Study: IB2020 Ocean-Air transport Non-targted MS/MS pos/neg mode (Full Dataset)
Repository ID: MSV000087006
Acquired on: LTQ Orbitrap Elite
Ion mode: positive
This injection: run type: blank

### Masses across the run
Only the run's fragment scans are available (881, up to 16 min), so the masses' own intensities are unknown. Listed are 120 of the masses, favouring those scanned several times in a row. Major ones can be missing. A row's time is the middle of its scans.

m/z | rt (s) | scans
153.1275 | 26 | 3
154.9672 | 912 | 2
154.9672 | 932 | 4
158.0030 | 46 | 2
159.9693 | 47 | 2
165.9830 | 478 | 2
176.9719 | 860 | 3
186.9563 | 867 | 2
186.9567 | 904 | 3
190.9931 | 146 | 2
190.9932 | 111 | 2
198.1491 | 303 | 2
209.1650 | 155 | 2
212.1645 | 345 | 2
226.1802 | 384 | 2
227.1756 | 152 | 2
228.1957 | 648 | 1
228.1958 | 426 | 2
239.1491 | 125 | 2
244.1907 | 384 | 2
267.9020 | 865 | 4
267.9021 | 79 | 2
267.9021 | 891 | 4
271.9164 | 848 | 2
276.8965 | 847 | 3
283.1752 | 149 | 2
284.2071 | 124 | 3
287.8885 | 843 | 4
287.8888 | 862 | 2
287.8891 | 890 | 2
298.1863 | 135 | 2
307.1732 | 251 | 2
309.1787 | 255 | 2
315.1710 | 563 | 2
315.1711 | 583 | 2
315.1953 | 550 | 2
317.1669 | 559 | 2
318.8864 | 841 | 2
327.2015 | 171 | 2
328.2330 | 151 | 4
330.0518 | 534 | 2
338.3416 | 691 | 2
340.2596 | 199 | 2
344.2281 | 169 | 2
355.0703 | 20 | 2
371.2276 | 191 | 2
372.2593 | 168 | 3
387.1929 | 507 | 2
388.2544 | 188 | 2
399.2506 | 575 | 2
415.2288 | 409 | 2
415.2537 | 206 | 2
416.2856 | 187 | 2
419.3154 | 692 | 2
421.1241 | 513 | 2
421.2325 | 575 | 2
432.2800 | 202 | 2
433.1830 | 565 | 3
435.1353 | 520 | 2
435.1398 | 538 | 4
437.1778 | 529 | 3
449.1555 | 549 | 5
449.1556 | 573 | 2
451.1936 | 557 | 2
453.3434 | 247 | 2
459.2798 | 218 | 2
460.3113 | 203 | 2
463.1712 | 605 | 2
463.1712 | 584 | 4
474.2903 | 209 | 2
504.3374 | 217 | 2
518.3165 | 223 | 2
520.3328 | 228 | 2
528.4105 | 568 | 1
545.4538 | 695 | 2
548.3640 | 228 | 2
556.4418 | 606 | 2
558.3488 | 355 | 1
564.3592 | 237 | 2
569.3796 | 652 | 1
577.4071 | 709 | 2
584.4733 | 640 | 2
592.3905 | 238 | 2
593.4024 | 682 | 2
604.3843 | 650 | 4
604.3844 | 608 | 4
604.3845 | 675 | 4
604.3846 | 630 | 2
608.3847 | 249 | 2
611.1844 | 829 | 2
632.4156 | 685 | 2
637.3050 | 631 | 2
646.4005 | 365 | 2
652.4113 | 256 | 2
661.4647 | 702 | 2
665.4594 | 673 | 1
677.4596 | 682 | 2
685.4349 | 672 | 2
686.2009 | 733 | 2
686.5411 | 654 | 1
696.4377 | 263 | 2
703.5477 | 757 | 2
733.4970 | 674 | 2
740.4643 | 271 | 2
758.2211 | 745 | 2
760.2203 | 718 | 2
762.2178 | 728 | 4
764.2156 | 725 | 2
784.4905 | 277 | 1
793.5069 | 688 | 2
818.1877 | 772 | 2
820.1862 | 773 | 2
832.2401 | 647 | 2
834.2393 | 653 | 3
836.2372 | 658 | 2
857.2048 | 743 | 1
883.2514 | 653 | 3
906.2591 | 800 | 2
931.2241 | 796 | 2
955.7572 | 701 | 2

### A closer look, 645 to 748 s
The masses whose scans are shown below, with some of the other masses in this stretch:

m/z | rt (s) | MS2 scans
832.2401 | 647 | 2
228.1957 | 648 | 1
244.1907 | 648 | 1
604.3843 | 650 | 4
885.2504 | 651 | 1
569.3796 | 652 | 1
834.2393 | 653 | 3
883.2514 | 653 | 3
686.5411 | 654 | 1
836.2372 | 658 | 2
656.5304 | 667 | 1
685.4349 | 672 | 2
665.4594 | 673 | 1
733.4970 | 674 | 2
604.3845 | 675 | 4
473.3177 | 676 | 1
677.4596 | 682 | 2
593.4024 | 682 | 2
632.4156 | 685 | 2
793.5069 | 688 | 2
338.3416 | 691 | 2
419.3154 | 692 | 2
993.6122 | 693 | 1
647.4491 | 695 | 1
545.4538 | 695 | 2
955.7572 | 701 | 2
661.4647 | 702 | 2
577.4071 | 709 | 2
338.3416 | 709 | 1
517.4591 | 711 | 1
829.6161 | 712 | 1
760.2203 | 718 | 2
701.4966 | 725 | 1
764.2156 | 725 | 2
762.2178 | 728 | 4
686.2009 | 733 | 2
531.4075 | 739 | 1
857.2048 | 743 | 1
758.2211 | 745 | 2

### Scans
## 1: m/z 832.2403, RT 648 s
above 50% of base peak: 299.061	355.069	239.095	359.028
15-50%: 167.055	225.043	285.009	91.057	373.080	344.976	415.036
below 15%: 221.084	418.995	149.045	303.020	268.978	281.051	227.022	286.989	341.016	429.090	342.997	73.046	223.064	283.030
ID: Reads as siloxane background ion. (p = 0.95)

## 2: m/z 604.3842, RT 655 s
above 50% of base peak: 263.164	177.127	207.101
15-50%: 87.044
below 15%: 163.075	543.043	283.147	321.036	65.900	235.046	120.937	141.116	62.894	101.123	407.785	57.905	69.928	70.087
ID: Likely Cc1cc(CCC(=O)OCCOCCOCCOC(=O)CCc2cc(C)c(O)c(C(C)(C)C)c2)cc(C(C)(C)C)c1O (C34H50O8, [M+NH4]+). (p = 0.81).
Annotated peaks:
  283.147: C22H19+
  263.164: C16H23O3+ (piece *CCOC(=O)CCc1cc(C)c(O)c(C(C)(C)C)c1)
  207.101: C12H15O3+
  177.127: C12H17O+ (piece *Cc1cc(C)c(O)c(C(C)(C)C)c1)
  163.075: C10H11O2+
  87.044: C4H7O2+
Chance of each structure for C34H50O8 [M+NH4]+:
  Cc1cc(CCC(=O)OCCOCCOCCOC(=O)CCc2cc(C)c(O)c(C(C)(C)C)c2)cc(C(C)(C)C)c1O: 0.81
  something else: 0.19

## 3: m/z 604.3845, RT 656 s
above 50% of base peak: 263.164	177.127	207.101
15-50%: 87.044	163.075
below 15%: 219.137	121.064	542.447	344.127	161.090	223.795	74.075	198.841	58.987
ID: Likely Cc1cc(CCC(=O)OCCOCCOCCOC(=O)CCc2cc(C)c(O)c(C(C)(C)C)c2)cc(C(C)(C)C)c1O (C34H50O8, [M+NH4]+). (p = 0.84). Class: Benzene and substituted derivatives.
Annotated peaks:
  263.164: C16H23O3+ (piece *CCOC(=O)CCc1cc(C)c(O)c(C(C)(C)C)c1)
  219.137: C14H19O2+ (piece *C(=O)CCc1cc(C)c(O)c(C(C)(C)C)c1)
  207.101: C12H15O3+
  177.127: C12H17O+ (piece *Cc1cc(C)c(O)c(C(C)(C)C)c1)
  163.075: C10H11O2+
  87.044: C4H7O2+
Chance of each structure for C34H50O8 [M+NH4]+:
  Cc1cc(CCC(=O)OCCOCCOCCOC(=O)CCc2cc(C)c(O)c(C(C)(C)C)c2)cc(C(C)(C)C)c1O: 0.84
  something else: 0.16

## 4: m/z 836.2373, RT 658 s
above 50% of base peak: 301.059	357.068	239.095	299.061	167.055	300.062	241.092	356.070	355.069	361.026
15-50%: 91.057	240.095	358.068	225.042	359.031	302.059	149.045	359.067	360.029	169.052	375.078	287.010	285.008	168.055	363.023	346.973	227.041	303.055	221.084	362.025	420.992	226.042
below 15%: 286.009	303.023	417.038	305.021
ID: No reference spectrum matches. No formula scored well.

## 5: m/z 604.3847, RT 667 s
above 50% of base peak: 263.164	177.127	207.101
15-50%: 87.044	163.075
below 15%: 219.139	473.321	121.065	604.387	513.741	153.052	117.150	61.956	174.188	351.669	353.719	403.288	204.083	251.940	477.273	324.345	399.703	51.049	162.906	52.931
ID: Likely Cc1cc(CCC(=O)OCCOCCOCCOC(=O)CCc2cc(C)c(O)c(C(C)(C)C)c2)cc(C(C)(C)C)c1O (C34H50O8, [M+NH4]+). (p = 0.83).
Annotated peaks:
  604.387: C34H54NO8+ precursor
  263.164: C16H23O3+ (piece *CCOC(=O)CCc1cc(C)c(O)c(C(C)(C)C)c1)
  207.101: C12H15O3+
  177.127: C12H17O+ (piece *Cc1cc(C)c(O)c(C(C)(C)C)c1)
  163.075: C10H11O2+
  121.065: C8H9O+
  87.044: C4H7O2+
Chance of each structure for C34H50O8 [M+NH4]+:
  Cc1cc(CCC(=O)OCCOCCOCCOC(=O)CCc2cc(C)c(O)c(C(C)(C)C)c2)cc(C(C)(C)C)c1O: 0.83
  something else: 0.17

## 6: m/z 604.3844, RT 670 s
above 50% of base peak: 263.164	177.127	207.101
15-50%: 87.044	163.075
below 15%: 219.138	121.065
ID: Likely Cc1cc(CCC(=O)OCCOCCOCCOC(=O)CCc2cc(C)c(O)c(C(C)(C)C)c2)cc(C(C)(C)C)c1O (C34H50O8, [M+NH4]+). (p = 0.84). Class: Benzene and substituted derivatives.
Annotated peaks:
  263.164: C16H23O3+ (piece *CCOC(=O)CCc1cc(C)c(O)c(C(C)(C)C)c1)
  219.138: C14H19O2+ (piece *C(=O)CCc1cc(C)c(O)c(C(C)(C)C)c1)
  207.101: C12H15O3+
  177.127: C12H17O+ (piece *Cc1cc(C)c(O)c(C(C)(C)C)c1)
  163.075: C10H11O2+
  121.065: C8H9O+
  87.044: C4H7O2+
Chance of each structure for C34H50O8 [M+NH4]+:
  Cc1cc(CCC(=O)OCCOCCOCCOC(=O)CCc2cc(C)c(O)c(C(C)(C)C)c2)cc(C(C)(C)C)c1O: 0.84
  something else: 0.16

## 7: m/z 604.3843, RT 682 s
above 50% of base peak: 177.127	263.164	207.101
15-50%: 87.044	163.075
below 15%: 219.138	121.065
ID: Likely Cc1cc(CCC(=O)OCCOCCOCCOC(=O)CCc2cc(C)c(O)c(C(C)(C)C)c2)cc(C(C)(C)C)c1O (C34H50O8, [M+NH4]+). (p = 0.85). Class: Benzene and substituted derivatives.
Annotated peaks:
  263.164: C16H23O3+ (piece *CCOC(=O)CCc1cc(C)c(O)c(C(C)(C)C)c1)
  219.138: C14H19O2+ (piece *C(=O)CCc1cc(C)c(O)c(C(C)(C)C)c1)
  207.101: C12H15O3+
  177.127: C12H17O+ (piece *Cc1cc(C)c(O)c(C(C)(C)C)c1)
  163.075: C10H11O2+
  121.065: C8H9O+
  87.044: C4H7O2+
Chance of each structure for C34H50O8 [M+NH4]+:
  Cc1cc(CCC(=O)OCCOCCOCCOC(=O)CCc2cc(C)c(O)c(C(C)(C)C)c2)cc(C(C)(C)C)c1O: 0.85
  something else: 0.15

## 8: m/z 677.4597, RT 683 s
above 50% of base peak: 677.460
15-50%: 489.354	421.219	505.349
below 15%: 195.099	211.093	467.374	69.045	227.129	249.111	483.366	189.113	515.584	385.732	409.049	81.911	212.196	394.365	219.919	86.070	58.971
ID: Best ion formula, uncertain: C37H66NaO9+.
Annotated peaks:
  677.460: C37H66NaO9+ precursor
  505.349: C28H50NaO6+
  489.354: C28H50NaO5+
  483.366: C28H51O6+
  421.219: C21H34NaO7+
  249.111: C14H17O4+
  211.093: C9H16NaO4+
  195.099: C9H16NaO3+

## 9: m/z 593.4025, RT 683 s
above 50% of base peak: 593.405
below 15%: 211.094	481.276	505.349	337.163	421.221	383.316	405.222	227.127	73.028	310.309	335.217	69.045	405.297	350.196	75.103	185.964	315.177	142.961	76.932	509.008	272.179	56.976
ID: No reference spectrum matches. No formula scored well.

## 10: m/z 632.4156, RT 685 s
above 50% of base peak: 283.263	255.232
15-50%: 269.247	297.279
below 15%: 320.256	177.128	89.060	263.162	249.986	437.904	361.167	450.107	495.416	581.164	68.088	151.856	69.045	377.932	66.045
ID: Best ion formula, uncertain: C36H58NO8+. A better scan would help confirm this. (p = 0.81).
Annotated peaks:
  297.279: C19H37O2+
  283.263: C18H35O2+
  269.247: C17H33O2+
  255.232: C16H31O2+
  177.128: C12H17O+

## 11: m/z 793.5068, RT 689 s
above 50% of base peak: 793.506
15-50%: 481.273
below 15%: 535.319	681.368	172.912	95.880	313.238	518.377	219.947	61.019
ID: Best ion formula, uncertain: C42H74NaO12+. Another ion of the same compound would help confirm this.

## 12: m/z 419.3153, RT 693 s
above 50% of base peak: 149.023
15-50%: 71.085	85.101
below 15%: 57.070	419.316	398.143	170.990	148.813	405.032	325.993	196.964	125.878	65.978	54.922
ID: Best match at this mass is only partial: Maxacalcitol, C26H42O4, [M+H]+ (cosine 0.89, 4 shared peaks). Formula candidates: C26H43O4+ 0.90. If right, neutral C26H42O4, [M+H]+. Assuming C26H43O4+: fragments: 149.023 C8H5O3+, 85.101 C6H13+, 71.085 C5H11+, 57.070 C4H9+.

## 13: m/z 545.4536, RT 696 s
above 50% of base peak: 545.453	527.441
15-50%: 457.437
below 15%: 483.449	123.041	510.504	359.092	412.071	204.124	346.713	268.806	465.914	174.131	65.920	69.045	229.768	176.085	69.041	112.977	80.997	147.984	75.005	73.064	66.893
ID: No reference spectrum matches. No formula scored well. Losses from the precursor: H2O to 527.441.

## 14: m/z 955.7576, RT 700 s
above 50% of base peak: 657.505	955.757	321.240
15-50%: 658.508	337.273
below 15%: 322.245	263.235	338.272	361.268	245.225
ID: Best ion formula, uncertain: C57H104NaO9+.
Annotated peaks:
  955.757: C57H104NaO9+ precursor
  337.273: C21H37O3+
  321.240: C18H34NaO3+

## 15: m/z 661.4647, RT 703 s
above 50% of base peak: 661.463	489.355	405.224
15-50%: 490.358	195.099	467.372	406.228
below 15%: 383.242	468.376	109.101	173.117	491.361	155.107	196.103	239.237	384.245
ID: Best ion formula, uncertain: C37H66NaO8+.
Annotated peaks:
  661.463: C37H66NaO8+ precursor
  489.355: C28H50NaO5+
  467.372: C28H51O5+
  405.224: C21H34NaO6+
  383.242: C21H35O6+
  195.099: C9H16NaO3+
  173.117: C9H17O3+
  155.107: C9H15O2+
  109.101: C8H13+

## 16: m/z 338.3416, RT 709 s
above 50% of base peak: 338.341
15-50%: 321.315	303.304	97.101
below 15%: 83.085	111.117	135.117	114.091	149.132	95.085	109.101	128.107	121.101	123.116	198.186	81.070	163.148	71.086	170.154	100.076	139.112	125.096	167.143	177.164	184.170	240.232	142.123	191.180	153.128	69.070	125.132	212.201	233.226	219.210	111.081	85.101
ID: A weak lead: FA 22:1 amide, C22H43NO, [M+H]+. (p = 0.51).
Annotated peaks:
  338.341: C22H44NO+ precursor
  321.315: C22H41O+
  303.304: C22H39+
  240.232: C15H30NO+
  212.201: C13H26NO+
  198.186: C12H24NO+
  184.170: C11H22NO+
  177.164: C13H21+
  170.154: C10H20NO+
  167.143: C11H19O+
  163.148: C12H19+
  153.128: C10H17O+
  149.132: C11H17+
  142.123: C8H16NO+
  139.112: C9H15O+
  135.117: C10H15+
  128.107: C7H14NO+
  125.132: C9H17+
  125.096: C8H13O+
  123.116: C9H15+
  121.101: C9H13+
  114.091: C6H12NO+
  111.117: C8H15+
  111.081: C7H11O+
  109.101: C8H13+
  100.076: C5H10NO+
  97.101: C7H13+
  95.085: C7H11+
  85.101: C6H13+
  83.085: C6H11+
  81.070: C6H9+
  71.086: C5H11+
  69.070: C5H9+

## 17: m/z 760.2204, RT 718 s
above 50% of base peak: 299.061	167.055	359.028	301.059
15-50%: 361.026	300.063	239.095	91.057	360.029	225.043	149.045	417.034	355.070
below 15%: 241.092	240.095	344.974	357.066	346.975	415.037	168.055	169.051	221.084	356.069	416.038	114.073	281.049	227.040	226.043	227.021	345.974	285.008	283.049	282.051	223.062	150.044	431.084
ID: Reads as siloxane background ion. (p = 0.95)

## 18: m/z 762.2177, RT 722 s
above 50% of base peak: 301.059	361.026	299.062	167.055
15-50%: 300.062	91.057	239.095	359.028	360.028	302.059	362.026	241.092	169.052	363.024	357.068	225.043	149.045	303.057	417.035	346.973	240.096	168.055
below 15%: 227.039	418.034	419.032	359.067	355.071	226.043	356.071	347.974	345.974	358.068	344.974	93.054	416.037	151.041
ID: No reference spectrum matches. No formula scored well.

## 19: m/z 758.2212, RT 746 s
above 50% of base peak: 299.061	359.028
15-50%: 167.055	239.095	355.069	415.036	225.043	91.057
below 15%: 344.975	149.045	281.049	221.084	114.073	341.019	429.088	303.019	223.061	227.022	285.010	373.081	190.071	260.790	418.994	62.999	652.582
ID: Reads as siloxane background ion. (p = 0.95)

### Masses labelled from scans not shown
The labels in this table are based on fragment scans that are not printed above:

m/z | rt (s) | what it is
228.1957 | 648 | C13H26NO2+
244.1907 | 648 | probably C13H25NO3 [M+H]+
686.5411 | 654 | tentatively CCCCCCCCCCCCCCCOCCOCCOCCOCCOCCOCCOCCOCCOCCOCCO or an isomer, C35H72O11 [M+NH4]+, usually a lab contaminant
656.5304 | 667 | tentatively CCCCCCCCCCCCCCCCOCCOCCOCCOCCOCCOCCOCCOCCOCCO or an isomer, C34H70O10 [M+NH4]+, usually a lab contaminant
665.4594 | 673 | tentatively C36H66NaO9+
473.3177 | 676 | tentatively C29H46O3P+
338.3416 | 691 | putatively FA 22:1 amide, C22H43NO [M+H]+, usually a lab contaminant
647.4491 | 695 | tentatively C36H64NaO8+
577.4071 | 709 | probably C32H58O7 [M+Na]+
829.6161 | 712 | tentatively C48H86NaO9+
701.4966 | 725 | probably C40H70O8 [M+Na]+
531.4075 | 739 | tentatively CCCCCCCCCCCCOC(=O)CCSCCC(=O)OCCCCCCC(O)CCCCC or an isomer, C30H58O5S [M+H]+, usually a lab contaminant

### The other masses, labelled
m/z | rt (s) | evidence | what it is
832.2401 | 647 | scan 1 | probably a siloxane background ion
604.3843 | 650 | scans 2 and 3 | likely Cc1cc(CCC(=O)OCCOCCOCCOC(=O)CCc2cc(C)c(O)c(C(C)(C)C)c2)cc(C(C)(C)C)c1O, C34H50O8 [M+NH4]+, usually a lab contaminant
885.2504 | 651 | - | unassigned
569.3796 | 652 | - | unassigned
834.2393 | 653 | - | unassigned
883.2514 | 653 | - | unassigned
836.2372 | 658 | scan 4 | unassigned
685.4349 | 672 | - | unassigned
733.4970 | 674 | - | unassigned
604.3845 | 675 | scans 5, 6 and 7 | likely Cc1cc(CCC(=O)OCCOCCOCCOC(=O)CCc2cc(C)c(O)c(C(C)(C)C)c2)cc(C(C)(C)C)c1O, C34H50O8 [M+NH4]+, usually a lab contaminant
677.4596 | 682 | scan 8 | tentatively C37H66NaO9+
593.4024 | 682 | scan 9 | unassigned
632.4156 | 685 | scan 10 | tentatively C36H58NO8+
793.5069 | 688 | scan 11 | tentatively C42H74NaO12+
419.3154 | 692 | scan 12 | unassigned
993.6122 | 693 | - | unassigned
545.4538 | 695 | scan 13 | unassigned
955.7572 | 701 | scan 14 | tentatively C57H104NaO9+
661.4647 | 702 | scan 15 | tentatively C37H66NaO8+
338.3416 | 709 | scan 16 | tentatively FA 22:1 amide, C22H43NO [M+H]+, usually a lab contaminant
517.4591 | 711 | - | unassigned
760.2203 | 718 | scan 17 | probably a siloxane background ion
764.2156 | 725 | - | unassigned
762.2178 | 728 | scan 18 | unassigned
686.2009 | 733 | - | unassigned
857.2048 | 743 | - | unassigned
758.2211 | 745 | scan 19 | probably a siloxane background ion